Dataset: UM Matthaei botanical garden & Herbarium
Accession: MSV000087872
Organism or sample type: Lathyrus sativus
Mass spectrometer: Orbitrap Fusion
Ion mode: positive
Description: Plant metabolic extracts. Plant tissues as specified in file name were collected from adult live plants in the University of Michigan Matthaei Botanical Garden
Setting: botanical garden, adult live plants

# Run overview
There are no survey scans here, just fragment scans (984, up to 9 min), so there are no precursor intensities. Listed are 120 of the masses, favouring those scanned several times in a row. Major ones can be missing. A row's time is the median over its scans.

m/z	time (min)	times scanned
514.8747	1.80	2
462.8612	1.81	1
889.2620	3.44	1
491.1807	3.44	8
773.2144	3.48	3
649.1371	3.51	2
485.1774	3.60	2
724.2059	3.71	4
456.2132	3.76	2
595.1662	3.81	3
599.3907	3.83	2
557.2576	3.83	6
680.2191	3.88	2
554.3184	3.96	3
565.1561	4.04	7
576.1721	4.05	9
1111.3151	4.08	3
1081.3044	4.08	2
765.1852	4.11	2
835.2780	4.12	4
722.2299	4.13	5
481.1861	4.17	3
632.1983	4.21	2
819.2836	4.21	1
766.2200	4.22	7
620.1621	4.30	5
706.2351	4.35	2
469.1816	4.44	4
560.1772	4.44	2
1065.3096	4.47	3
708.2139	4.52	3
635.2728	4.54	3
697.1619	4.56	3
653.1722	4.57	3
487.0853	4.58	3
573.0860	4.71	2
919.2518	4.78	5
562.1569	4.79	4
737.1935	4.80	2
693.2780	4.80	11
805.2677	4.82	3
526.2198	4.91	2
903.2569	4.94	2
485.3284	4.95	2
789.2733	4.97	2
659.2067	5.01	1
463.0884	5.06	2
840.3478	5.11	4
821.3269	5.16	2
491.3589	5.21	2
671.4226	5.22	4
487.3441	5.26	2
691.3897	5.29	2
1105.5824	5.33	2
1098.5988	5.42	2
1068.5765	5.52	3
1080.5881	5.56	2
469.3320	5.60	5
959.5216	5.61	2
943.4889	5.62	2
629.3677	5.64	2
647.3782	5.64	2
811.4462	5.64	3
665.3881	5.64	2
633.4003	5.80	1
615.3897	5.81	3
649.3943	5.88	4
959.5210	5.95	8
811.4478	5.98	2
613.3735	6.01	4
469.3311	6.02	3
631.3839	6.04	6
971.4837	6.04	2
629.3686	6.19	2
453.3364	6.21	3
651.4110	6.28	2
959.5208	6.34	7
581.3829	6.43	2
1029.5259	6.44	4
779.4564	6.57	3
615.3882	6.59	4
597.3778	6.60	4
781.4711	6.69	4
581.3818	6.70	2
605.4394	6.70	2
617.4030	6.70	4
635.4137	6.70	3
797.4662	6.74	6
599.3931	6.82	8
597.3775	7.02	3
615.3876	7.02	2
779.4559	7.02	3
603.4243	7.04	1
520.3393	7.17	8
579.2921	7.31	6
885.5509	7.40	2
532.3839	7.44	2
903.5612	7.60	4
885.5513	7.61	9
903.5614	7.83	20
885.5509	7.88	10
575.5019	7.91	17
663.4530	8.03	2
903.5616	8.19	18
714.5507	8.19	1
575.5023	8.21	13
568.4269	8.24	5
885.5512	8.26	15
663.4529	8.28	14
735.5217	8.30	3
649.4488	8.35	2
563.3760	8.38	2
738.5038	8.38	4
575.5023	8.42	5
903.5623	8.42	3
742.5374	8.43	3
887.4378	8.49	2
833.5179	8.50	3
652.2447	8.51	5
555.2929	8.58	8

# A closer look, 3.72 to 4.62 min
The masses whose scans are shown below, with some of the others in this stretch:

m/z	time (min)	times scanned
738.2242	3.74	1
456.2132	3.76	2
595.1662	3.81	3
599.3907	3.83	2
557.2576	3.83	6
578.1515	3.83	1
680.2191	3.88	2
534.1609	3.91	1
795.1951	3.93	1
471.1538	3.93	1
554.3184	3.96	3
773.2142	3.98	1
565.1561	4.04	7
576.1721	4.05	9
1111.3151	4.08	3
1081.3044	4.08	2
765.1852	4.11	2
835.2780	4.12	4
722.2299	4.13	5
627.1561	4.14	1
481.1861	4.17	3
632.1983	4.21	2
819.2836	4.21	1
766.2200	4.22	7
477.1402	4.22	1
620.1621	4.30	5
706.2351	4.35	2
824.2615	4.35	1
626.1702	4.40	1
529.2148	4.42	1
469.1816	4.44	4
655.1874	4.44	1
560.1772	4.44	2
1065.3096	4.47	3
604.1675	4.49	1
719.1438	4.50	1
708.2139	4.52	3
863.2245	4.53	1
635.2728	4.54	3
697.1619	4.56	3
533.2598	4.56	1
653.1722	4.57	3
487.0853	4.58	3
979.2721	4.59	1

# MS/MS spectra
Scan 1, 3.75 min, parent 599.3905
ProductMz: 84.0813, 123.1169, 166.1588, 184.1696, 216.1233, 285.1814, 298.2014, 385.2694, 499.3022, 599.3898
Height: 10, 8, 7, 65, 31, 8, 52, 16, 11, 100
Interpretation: Low-mass fragments fit 166.1588 C11H20N+, 123.1169 C9H15+, 84.0813 C5H10N+. Ranked ion formulas (unconfirmed): C31H55N2O9+, score 0.31. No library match.

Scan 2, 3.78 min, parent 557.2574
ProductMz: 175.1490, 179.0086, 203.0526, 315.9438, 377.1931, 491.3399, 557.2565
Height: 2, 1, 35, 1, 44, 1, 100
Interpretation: [M+Na]+ of C25H42O12; a weak lead is CC1=C(C=CC(C)OC2OC(CO)C(O)C(O)C2O)C(C)(C)CC(OC2OC(CO)C(O)C(O)C2O)C1 or something close to it. Class: Prenol lipids.
Annotated peaks: 557.2565: C25H42NaO12+ (precursor); 377.1931: C19H30NaO6+; 203.0526: C6H12NaO6+

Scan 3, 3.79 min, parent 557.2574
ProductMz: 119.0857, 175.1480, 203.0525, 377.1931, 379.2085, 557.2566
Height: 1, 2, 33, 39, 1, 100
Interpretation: [M+Na]+ of C25H42O12; a weak lead is CC1=C(C=CC(C)OC2OC(CO)C(O)C(O)C2O)C(C)(C)CC(OC2OC(CO)C(O)C(O)C2O)C1 or something close to it.
Annotated peaks: 557.2566: C25H42NaO12+ (precursor); 377.1931: C19H30NaO6+; 203.0525: C6H12NaO6+; 175.1480: C13H19+

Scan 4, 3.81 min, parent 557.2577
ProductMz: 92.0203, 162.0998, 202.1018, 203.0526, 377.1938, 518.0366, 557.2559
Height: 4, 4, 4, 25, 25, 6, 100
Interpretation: Best ion formula, uncertain: C25H42NaO12+.
Annotated peaks: 557.2559: C25H42NaO12+ (precursor); 377.1938: C19H30NaO6+; 203.0526: C6H12NaO6+
Ranked candidates for C25H42O12 [M+Na]+: CC1=C(C=CC(C)OC2OC(CO)C(O)C(O)C2O)C(C)(C)CC(OC2OC(CO)C(O)C(O)C2O)C1: 0.12; something else: 0.88

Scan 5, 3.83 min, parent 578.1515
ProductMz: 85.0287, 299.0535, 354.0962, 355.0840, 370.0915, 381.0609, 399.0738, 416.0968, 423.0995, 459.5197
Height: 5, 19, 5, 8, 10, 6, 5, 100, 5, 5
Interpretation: Best ion formula, uncertain: C26H28NO14+.
Annotated peaks: 399.0738: C20H15O9+; 381.0609: C20H13O8+; 370.0915: C19H16NO7+; 355.0840: C19H15O7+; 85.0287: C4H5O2+

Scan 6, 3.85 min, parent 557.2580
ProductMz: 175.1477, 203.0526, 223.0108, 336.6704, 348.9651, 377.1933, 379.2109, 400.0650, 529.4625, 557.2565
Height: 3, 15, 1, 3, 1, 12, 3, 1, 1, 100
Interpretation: Likely formula C25H42O12 ([M+Na]+, ion C25H42NaO12+). A better scan would help confirm this.
Annotated peaks: 557.2565: C25H42NaO12+ (precursor); 377.1933: C19H30NaO6+; 203.0526: C6H12NaO6+; 175.1477: C13H19+
Ranked candidates for C25H42O12 [M+Na]+: CC1=C(C=CC(C)OC2OC(CO)C(O)C(O)C2O)C(C)(C)CC(OC2OC(CO)C(O)C(O)C2O)C1: 0.32; something else: 0.68

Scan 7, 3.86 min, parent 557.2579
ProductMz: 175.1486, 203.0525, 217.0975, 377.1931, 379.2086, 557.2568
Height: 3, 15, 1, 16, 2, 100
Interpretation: [M+Na]+ of C25H42O12; a weak lead is CC1=C(C=CC(C)OC2OC(CO)C(O)C(O)C2O)C(C)(C)CC(OC2OC(CO)C(O)C(O)C2O)C1 or something close to it.
Annotated peaks: 557.2568: C25H42NaO12+ (precursor); 379.2086: C19H32NaO6+; 377.1931: C19H30NaO6+; 203.0525: C6H12NaO6+; 175.1486: C13H19+

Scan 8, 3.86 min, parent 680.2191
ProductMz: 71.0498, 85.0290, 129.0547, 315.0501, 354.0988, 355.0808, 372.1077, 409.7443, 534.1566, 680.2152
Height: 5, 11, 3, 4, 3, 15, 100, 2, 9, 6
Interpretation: Likely formula C31H37NO16 ([M+H]+, ion C31H38NO16+). Class: Flavonoids.
Annotated peaks: 680.2152: C31H38NO16+ (precursor); 372.1077: C19H18NO7+; 355.0808: C19H15O7+; 315.0501: C16H11O7+; 85.0290: C4H5O2+; 71.0498: C4H7O+
Ranked candidates for C31H37NO16 [M+H]+: CC1OC(OC2C(Oc3c(-c4ccc(O)c(O)c4)oc4c(C5CCCN5)c(O)cc(O)c4c3=O)OC(CO)C(O)C2O)C(O)C(O)C1O (in silico): 0.15; CC1OC(OCC2OC(Oc3c(-c4ccc(O)c(O)c4)oc4c(C5CCCN5)c(O)cc(O)c4c3=O)C(O)C(O)C2O)C(O)C(O)C1O (in silico): 0.07; something else: 0.78

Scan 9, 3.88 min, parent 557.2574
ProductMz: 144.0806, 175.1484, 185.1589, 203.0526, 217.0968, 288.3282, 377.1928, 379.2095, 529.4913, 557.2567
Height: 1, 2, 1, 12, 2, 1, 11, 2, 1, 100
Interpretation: [M+Na]+ of C25H42O12; a weak lead is CC1=C(C=CC(C)OC2OC(CO)C(O)C(O)C2O)C(C)(C)CC(OC2OC(CO)C(O)C(O)C2O)C1 or something close to it. Class: Prenol lipids.
Annotated peaks: 557.2567: C25H42NaO12+ (precursor); 379.2095: C19H32NaO6+; 377.1928: C19H30NaO6+; 203.0526: C6H12NaO6+; 175.1484: C13H19+

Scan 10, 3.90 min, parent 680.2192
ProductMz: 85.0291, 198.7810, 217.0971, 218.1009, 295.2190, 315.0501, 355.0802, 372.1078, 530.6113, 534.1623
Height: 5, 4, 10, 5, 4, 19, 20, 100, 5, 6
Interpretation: Likely formula C31H37NO16 ([M+H]+, ion C31H38NO16+).
Annotated peaks: 534.1623: C25H28NO12+; 372.1078: C19H18NO7+; 355.0802: C19H15O7+; 315.0501: C16H11O7+; 85.0291: C4H5O2+
Ranked candidates for C31H37NO16 [M+H]+: CC1OC(OC2C(Oc3c(-c4ccc(O)c(O)c4)oc4c(C5CCCN5)c(O)cc(O)c4c3=O)OC(CO)C(O)C2O)C(O)C(O)C1O (in silico): 0.15; CC1OC(OCC2OC(Oc3c(-c4ccc(O)c(O)c4)oc4c(C5CCCN5)c(O)cc(O)c4c3=O)C(O)C(O)C2O)C(O)C(O)C1O (in silico): 0.07; something else: 0.78

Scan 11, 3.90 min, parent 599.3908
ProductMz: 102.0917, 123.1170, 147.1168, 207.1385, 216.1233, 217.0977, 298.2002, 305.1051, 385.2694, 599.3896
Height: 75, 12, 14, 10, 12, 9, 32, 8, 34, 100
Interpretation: Low-mass fragments fit 147.1168 C11H15+, 123.1170 C9H15+. No formula scored well. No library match.

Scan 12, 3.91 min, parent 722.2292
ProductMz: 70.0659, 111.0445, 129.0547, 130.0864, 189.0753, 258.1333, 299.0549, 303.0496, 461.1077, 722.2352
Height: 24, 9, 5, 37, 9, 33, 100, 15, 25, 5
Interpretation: [M+H]+ of C33H39NO17; a weak lead is CC1OC(OCC2OC(Oc3c(-c4ccccc4O)oc4c(CN5CCCC5C(=O)O)c(O)cc(O)c4c3=O)C(O)C(O)C2O)C(O)C(O)C1O or something close to it. Class: Flavonoids.
Annotated peaks: 722.2352: C33H40NO17+ (precursor); 461.1077: C22H21O11+; 303.0496: C15H11O7+; 299.0549: C16H11O6+; 258.1333: C12H20NO5+; 189.0753: C8H13O5+; 130.0864: C6H12NO2+; 129.0547: C6H9O3+; 111.0445: C6H7O2+; 70.0659: C4H8N+

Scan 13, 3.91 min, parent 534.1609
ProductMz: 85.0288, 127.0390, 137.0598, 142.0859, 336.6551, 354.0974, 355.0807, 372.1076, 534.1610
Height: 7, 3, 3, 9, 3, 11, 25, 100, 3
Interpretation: Likely formula C25H27NO12 ([M+H]+, ion C25H28NO12+).
Annotated peaks: 534.1610: C25H28NO12+ (precursor); 372.1076: C19H18NO7+; 355.0807: C19H15O7+; 354.0974: C19H16NO6+; 142.0859: C7H12NO2+; 85.0288: C4H5O2+

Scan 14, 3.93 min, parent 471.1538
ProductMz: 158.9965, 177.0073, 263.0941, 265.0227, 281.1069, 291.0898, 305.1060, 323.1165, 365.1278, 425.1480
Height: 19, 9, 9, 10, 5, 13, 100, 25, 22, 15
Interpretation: Reads as iron adduct ion (FeC18H31N4O7+).

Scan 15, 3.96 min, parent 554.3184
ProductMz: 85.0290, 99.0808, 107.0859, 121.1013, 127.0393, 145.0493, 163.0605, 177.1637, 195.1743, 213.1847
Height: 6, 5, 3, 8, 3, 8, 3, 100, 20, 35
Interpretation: Likely formula C25H44O12 ([M+NH4]+, ion C25H48NO12+).
Annotated peaks: 213.1847: C13H25O2+; 195.1743: C13H23O+; 177.1637: C13H21+; 145.0493: C6H9O4+; 121.1013: C9H13+; 99.0808: C6H11O+; 85.0290: C4H5O2+

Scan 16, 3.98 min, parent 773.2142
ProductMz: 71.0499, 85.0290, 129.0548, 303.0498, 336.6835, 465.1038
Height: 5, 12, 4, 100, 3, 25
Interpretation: Likely formula C33H40O21 ([M+H]+, ion C33H41O21+). Class: Flavonoids.
Annotated peaks: 465.1038: C21H21O12+; 303.0498: C15H11O7+; 129.0548: C6H9O3+; 85.0290: C4H5O2+; 71.0499: C4H7O+
Ranked candidates for C33H40O21 [M+H]+: CC1OC(OC2C(Oc3c(-c4ccc(O)c(O)c4)oc4cc(OC5OC(CO)C(O)C(O)C5O)cc(O)c4c3=O)OC(CO)C(O)C2O)C(O)C(O)C1O: 0.08; CC1OC(OCC2OC(Oc3c(-c4ccc(O)cc4)oc4cc(O)c(OC5OC(CO)C(O)C(O)C5O)c(O)c4c3=O)C(O)C(O)C2O)C(O)C(O)C1O: 0.04; CC1OC(OCC2OC(Oc3cc(O)c4c(=O)c(OC5OC(CO)C(O)C(O)C5O)c(-c5ccc(O)c(O)c5)oc4c3)C(O)C(O)C2O)C(O)C(O)C1O: 0.03; something else: 0.85

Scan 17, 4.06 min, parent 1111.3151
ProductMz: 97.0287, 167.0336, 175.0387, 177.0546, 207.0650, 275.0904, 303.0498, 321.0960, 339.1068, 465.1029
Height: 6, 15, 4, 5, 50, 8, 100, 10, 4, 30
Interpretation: The ion is C49H59O29+. A better scan would help confirm this.
Annotated peaks: 465.1029: C21H21O12+; 339.1068: C16H19O8+; 321.0960: C16H17O7+; 303.0498: C15H11O7+; 207.0650: C11H11O4+; 177.0546: C10H9O3+; 175.0387: C10H7O3+; 167.0336: C8H7O4+; 97.0287: C5H5O2+

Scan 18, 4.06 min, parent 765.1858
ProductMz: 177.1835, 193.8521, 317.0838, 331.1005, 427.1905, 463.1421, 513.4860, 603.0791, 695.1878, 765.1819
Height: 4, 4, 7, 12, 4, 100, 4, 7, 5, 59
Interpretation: quercetin 3-(2G-xylosylrutinoside), CC1OC(OCC2OC(Oc3c(-c4ccc(O)c(O)c4)oc4cc(O)cc(O)c4c3=O)C(OC3OCC(O)C(O)C3O)C(O)C2O)C(O)C(O)C1O or a close isomer (C32H38O20, [M+Na]+). Class: Flavonoids.
Annotated peaks: 765.1819: C32H38NaO20+ (precursor); 695.1878: C31H35O18+; 603.0791: C21H24NaO19+; 331.1005: C12H20NaO9+
Ranked candidates for C32H38O20 [M+Na]+: quercetin 3-(2G-xylosylrutinoside), CC1OC(OCC2OC(Oc3c(-c4ccc(O)c(O)c4)oc4cc(O)cc(O)c4c3=O)C(OC3OCC(O)C(O)C3O)C(O)C2O)C(O)C(O)C1O: 0.08; CC1OC(OCC2OC(Oc3c(-c4ccc(O)c(O)c4)oc4cc(O)cc(O)c4c3=O)C(OC3OCC(O)(CO)C3O)C(O)C2O)C(O)C(O)C1O: 0.07; Helicianeoide B, CC1OC(Oc2c(-c3ccc(O)c(O)c3)oc3cc(O)cc(O)c3c2=O)C(OC2OC(COC3OCC(O)C(O)C3O)C(O)C(O)C2O)C(O)C1O: 0.04; CC1OC(OCC2OC(Oc3c(-c4ccc(O)c(O)c4)oc4cc(O)cc(O)c4c3=O)C(O)C(OC3OCC(O)C(O)C3O)C2O)C(O)C(O)C1O: 0.03; something else: 0.78

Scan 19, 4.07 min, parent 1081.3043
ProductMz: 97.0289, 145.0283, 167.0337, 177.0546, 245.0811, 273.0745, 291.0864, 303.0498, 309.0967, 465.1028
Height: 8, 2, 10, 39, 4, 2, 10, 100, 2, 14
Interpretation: The ion is C48H57O28+. Class: Flavonoids.
Annotated peaks: 465.1028: C21H21O12+; 303.0498: C15H11O7+; 291.0864: C15H15O6+; 245.0811: C14H13O4+; 177.0546: C10H9O3+; 167.0337: C8H7O4+; 97.0289: C5H5O2+

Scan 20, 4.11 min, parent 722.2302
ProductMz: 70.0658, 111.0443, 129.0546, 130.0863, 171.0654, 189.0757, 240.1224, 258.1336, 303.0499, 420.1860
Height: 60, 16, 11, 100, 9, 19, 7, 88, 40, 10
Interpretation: Ranked ion formulas (unconfirmed): C33H40NO17+, score 0.62; C26H44NO22+, score 0.14. If C33H40NO17+: assigned product ions: 420.1860 C18H30NO10+, 303.0499 C15H11O7+, 258.1336 C12H20NO5+, 240.1224 C12H18NO4+, 189.0757 C8H13O5+, 171.0654 C8H11O4+, 129.0546 C6H9O3+, 111.0443 C6H7O2+. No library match.

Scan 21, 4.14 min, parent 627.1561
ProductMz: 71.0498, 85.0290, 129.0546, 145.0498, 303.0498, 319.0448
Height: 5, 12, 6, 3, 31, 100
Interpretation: The ion is C27H31O17+.
Annotated peaks: 319.0448: C15H11O8+; 303.0498: C15H11O7+; 129.0546: C6H9O3+; 85.0290: C4H5O2+; 71.0498: C4H7O+

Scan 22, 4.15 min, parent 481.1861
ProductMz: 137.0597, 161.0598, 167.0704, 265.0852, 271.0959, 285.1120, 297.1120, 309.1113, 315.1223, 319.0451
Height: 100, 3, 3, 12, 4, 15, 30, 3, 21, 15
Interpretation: Best ion formula, uncertain: C27H29O8+.
Annotated peaks: 319.0451: C15H11O8+; 315.1223: C18H19O5+; 297.1120: C18H17O4+; 285.1120: C17H17O4+; 265.0852: C17H13O3+; 137.0597: C8H9O2+

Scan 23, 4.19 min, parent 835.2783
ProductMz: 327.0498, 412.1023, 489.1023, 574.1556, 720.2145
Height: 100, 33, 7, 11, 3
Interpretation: Best ion formula, uncertain: C34H52NaO22+. This ion alone may not settle the call.
Annotated peaks: 412.1023: C18H20O11+•

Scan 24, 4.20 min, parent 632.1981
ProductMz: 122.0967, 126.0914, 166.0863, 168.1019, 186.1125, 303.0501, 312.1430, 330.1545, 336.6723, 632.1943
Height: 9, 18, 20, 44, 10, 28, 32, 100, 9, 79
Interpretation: Ranked ion formulas (unconfirmed): C30H34NO14+, score 0.53. If C30H34NO14+: peaks explained: 330.1545 C15H24NO7+, 303.0501 C15H11O7+, 186.1125 C9H16NO3+, 168.1019 C9H14NO2+, 166.0863 C9H12NO2+. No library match.

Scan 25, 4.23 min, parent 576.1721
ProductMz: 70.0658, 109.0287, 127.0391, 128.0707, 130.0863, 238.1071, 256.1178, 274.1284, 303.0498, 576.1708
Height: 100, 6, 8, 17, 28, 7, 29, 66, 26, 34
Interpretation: Best ion formula, uncertain: C27H30NO13+. Class: Flavonoids.
Annotated peaks: 576.1708: C27H30NO13+ (precursor); 303.0498: C15H11O7+; 274.1284: C12H20NO6+; 256.1178: C12H18NO5+; 238.1071: C12H16NO4+; 130.0863: C6H12NO2+; 128.0707: C6H10NO2+; 127.0391: C6H7O3+; 109.0287: C6H5O2+; 70.0658: C4H8N+

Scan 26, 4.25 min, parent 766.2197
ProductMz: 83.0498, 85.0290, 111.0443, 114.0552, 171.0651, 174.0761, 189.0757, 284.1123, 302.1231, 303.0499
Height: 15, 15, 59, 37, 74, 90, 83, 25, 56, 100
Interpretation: Low-mass fragments fit 114.0552 C5H8NO2+, 85.0290 C4H5O2+, 83.0498 C5H7O+. No formula scored well. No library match.

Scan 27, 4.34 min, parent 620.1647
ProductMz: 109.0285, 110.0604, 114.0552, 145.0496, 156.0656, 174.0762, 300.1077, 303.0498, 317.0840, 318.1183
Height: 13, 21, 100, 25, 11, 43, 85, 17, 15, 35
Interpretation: Best ion formula, uncertain: C28H30NO15+.
Annotated peaks: 318.1183: C13H20NO8+; 303.0498: C15H11O7+; 300.1077: C13H18NO7+; 174.0762: C7H12NO4+; 156.0656: C7H10NO3+; 145.0496: C6H9O4+; 114.0552: C5H8NO2+; 110.0604: C6H8NO+; 109.0285: C6H5O2+

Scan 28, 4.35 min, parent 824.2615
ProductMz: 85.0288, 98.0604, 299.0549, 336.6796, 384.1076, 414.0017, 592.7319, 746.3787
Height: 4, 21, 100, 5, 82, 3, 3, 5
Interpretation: Best ion formula, uncertain: C37H46NO20+. A better scan would help confirm this.
Annotated peaks: 384.1076: C20H18NO7+; 299.0549: C16H11O6+; 98.0604: C5H8NO+; 85.0288: C4H5O2+

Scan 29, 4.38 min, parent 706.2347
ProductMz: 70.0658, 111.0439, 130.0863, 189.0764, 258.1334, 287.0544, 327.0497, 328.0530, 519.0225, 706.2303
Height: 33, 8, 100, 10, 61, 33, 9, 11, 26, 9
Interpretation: Best ion formula, uncertain: C33H40NO16+. This ion alone may not settle the call.
Annotated peaks: 706.2303: C33H40NO16+ (precursor); 328.0530: C9H14NO12+; 327.0497: C17H11O7+; 287.0544: C15H11O6+; 258.1334: C12H20NO5+; 189.0764: C8H13O5+; 130.0863: C6H12NO2+; 111.0439: C6H7O2+; 70.0658: C4H8N+

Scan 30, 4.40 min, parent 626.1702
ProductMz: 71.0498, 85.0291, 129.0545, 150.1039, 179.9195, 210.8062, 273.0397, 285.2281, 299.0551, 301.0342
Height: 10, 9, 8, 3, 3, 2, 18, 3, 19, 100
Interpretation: Likely formula C27H28O16 ([M+NH4]+, ion C27H32NO16+).
Annotated peaks: 301.0342: C15H9O7+; 299.0551: C16H11O6+; 273.0397: C14H9O6+; 129.0545: C6H9O3+; 85.0291: C4H5O2+; 71.0498: C4H7O+

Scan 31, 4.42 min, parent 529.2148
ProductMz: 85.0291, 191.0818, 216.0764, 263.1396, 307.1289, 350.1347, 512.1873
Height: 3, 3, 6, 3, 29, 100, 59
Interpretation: Likely formula C22H29N3O11 ([M+NH4]+, ion C22H33N4O11+).
Annotated peaks: 512.1873: C22H30N3O11+; 350.1347: C16H20N3O6+; 307.1289: C15H19N2O5+; 216.0764: C11H10N3O2+

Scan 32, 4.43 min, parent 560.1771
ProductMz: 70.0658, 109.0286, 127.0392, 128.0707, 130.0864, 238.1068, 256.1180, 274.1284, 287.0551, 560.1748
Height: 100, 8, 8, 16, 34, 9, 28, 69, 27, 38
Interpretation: Best ion formula, uncertain: C27H30NO12+. A better scan would help confirm this.
Annotated peaks: 560.1748: C27H30NO12+ (precursor); 287.0551: C15H11O6+; 274.1284: C12H20NO6+; 256.1180: C12H18NO5+; 238.1068: C12H16NO4+; 130.0864: C6H12NO2+; 128.0707: C6H10NO2+; 127.0392: C6H7O3+; 109.0286: C6H5O2+; 70.0658: C4H8N+

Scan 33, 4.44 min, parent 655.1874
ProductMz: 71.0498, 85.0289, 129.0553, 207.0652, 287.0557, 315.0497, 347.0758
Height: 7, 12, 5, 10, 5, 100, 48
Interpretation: The ion is C29H35O17+.
Annotated peaks: 347.0758: C17H15O8+; 315.0497: C16H11O7+; 287.0557: C15H11O6+; 207.0652: C11H11O4+; 129.0553: C6H9O3+; 85.0289: C4H5O2+; 71.0498: C4H7O+

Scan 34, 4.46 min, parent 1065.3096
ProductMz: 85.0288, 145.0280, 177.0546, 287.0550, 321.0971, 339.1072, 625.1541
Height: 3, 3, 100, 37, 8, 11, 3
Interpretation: Likely formula C48H56O27 ([M+H]+, ion C48H57O27+).
Annotated peaks: 339.1072: C16H19O8+; 321.0971: C16H17O7+; 287.0550: C15H11O6+; 177.0546: C10H9O3+

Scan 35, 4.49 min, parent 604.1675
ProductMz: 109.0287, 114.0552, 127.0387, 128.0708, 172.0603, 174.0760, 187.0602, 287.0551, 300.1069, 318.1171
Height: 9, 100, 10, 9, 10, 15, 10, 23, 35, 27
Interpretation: Low-mass fragments fit 114.0552 C5H8NO2+. Ranked ion formulas (unconfirmed): C28H30NO14+, score 0.45. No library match.

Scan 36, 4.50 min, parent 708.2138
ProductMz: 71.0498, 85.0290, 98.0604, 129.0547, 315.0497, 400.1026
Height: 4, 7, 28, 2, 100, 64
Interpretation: Likely formula C32H37NO17 ([M+H]+, ion C32H38NO17+).
Annotated peaks: 400.1026: C20H18NO8+; 315.0497: C16H11O7+; 98.0604: C5H8NO+; 85.0290: C4H5O2+; 71.0498: C4H7O+

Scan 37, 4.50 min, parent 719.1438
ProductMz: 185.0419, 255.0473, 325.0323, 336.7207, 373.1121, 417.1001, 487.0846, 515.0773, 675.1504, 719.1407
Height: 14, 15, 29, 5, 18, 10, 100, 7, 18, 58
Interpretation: [M+Na]+ of C30H32O19; a weak lead is CC1OC(Oc2cc(O)c3c(=O)c(OC4OC(COC(=O)CC(=O)O)C(O)C(O)C4O)c(-c4ccc(O)c(O)c4)oc3c2)C(O)C(O)C1O or something close to it.
Annotated peaks: 719.1407: C30H32NaO19+ (precursor); 487.0846: C21H20NaO12+; 325.0323: C15H10NaO7+; 255.0473: C9H12NaO7+; 185.0419: C6H10NaO5+
Ranked candidates for C30H32O19 [M+Na]+: CC1OC(Oc2cc(O)c3c(=O)c(OC4OC(COC(=O)CC(=O)O)C(O)C(O)C4O)c(-c4ccc(O)c(O)c4)oc3c2)C(O)C(O)C1O: 0.22; CC1OC(OCC2OC(Oc3c(-c4ccc(O)c(O)c4)oc4cc(O)cc(O)c4c3=O)C(O)C(OC(=O)CC(=O)O)C2O)C(O)C(O)C1O: 0.03; something else: 0.75

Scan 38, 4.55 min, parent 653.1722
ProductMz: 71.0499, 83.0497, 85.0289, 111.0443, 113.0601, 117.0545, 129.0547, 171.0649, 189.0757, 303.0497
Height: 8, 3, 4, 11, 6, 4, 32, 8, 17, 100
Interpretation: The ion is C29H33O17+.
Annotated peaks: 303.0497: C15H11O7+; 189.0757: C8H13O5+; 171.0649: C8H11O4+; 129.0547: C6H9O3+; 113.0601: C6H9O2+; 111.0443: C6H7O2+; 85.0289: C4H5O2+; 71.0499: C4H7O+

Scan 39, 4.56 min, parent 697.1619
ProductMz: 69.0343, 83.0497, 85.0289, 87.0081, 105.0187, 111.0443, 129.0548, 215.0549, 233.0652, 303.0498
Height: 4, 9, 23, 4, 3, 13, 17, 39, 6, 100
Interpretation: Comes out with scan 37, and together they fit one molecule, C30H32O19, as [M+Na]+ there and [M+H]+ here. The ion is then C30H33O19+.
Annotated peaks: 303.0498: C15H11O7+; 233.0652: C9H13O7+; 215.0549: C9H11O6+; 129.0548: C6H9O3+; 111.0443: C6H7O2+; 85.0289: C4H5O2+; 83.0497: C5H7O+; 69.0343: C4H5O+

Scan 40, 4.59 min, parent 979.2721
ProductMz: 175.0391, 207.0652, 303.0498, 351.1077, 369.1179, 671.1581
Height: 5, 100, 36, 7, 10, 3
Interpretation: The ion is C44H51O25+. Class: Flavonoids.
Annotated peaks: 369.1179: C17H21O9+; 351.1077: C17H19O8+; 303.0498: C15H11O7+; 207.0652: C11H11O4+; 175.0391: C10H7O3+

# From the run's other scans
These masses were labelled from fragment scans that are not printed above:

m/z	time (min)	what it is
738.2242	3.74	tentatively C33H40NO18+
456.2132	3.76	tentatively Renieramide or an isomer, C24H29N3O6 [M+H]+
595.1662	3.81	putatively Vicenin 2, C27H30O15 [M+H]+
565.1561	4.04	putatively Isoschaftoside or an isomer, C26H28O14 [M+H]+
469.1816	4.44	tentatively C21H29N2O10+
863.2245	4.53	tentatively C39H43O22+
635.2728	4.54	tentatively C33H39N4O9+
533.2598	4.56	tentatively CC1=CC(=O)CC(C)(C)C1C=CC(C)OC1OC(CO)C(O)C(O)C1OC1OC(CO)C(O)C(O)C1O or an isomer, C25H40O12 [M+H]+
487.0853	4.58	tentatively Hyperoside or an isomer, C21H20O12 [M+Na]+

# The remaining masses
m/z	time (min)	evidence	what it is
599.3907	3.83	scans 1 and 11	unlabelled
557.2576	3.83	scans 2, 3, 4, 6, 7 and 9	tentatively CC1=C(C=CC(C)OC2OC(CO)C(O)C(O)C2O)C(C)(C)CC(OC2OC(CO)C(O)C(O)C2O)C1 or an isomer, C25H42O12 [M+Na]+
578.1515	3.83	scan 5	tentatively C26H28NO14+
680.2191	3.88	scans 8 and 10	probably C31H37NO16 [M+H]+
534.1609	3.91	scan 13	probably C25H27NO12 [M+H]+
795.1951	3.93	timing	probably [M+Na]+ of the molecule that gives 773.2142 (C33H40O21)
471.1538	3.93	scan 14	probably an iron adduct ion
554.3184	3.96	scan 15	probably C25H44O12 [M+NH4]+
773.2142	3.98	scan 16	probably C33H40O21 [M+H]+
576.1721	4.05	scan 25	tentatively C27H30NO13+
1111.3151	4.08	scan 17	probably C49H59O29+
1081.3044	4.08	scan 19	C48H57O28+
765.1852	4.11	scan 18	quercetin 3-(2G-xylosylrutinoside) or an isomer, C32H38O20 [M+Na]+
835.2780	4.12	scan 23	tentatively C34H52NaO22+
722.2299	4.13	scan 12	tentatively CC1OC(OCC2OC(Oc3c(-c4ccccc4O)oc4c(CN5CCCC5C(=O)O)c(O)cc(O)c4c3=O)C(O)C(O)C2O)C(O)C(O)C1O or an isomer, C33H39NO17 [M+H]+
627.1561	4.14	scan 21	C27H31O17+
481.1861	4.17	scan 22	tentatively C27H29O8+
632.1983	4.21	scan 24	unlabelled
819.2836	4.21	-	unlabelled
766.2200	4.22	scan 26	unlabelled
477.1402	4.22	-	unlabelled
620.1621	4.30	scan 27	tentatively C28H30NO15+
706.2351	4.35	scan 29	tentatively C33H40NO16+
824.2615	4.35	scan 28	tentatively C37H46NO20+
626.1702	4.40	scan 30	probably C27H28O16 [M+NH4]+
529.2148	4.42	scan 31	probably C22H29N3O11 [M+NH4]+
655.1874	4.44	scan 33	C29H35O17+
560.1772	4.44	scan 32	tentatively C27H30NO12+
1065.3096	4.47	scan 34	probably C48H56O27 [M+H]+
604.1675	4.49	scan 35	unlabelled
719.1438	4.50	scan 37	tentatively CC1OC(Oc2cc(O)c3c(=O)c(OC4OC(COC(=O)CC(=O)O)C(O)C(O)C4O)c(-c4ccc(O)c(O)c4)oc3c2)C(O)C(O)C1O or an isomer, C30H32O19 [M+Na]+
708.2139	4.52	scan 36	probably C32H37NO17 [M+H]+
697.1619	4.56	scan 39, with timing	probably [M+H]+ of the molecule that gives 719.1438 (C30H32O19)
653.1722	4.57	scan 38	C29H33O17+
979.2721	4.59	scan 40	C44H51O25+

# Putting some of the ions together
- At 3.98 min, 2 masses probably come from one molecule, C33H40O21: 773.2142 [M+H]+ and 795.1951 [M+Na]+.
- At 4.50 min, 2 masses probably come from one molecule, tentatively CC1OC(Oc2cc(O)c3c(=O)c(OC4OC(COC(=O)CC(=O)O)C(O)C(O)C4O)c(-c4ccc(O)c(O)c4)oc3c2)C(O)C(O)C1O or an isomer (C30H32O19): 719.1438 [M+Na]+ and 697.1619 [M+H]+.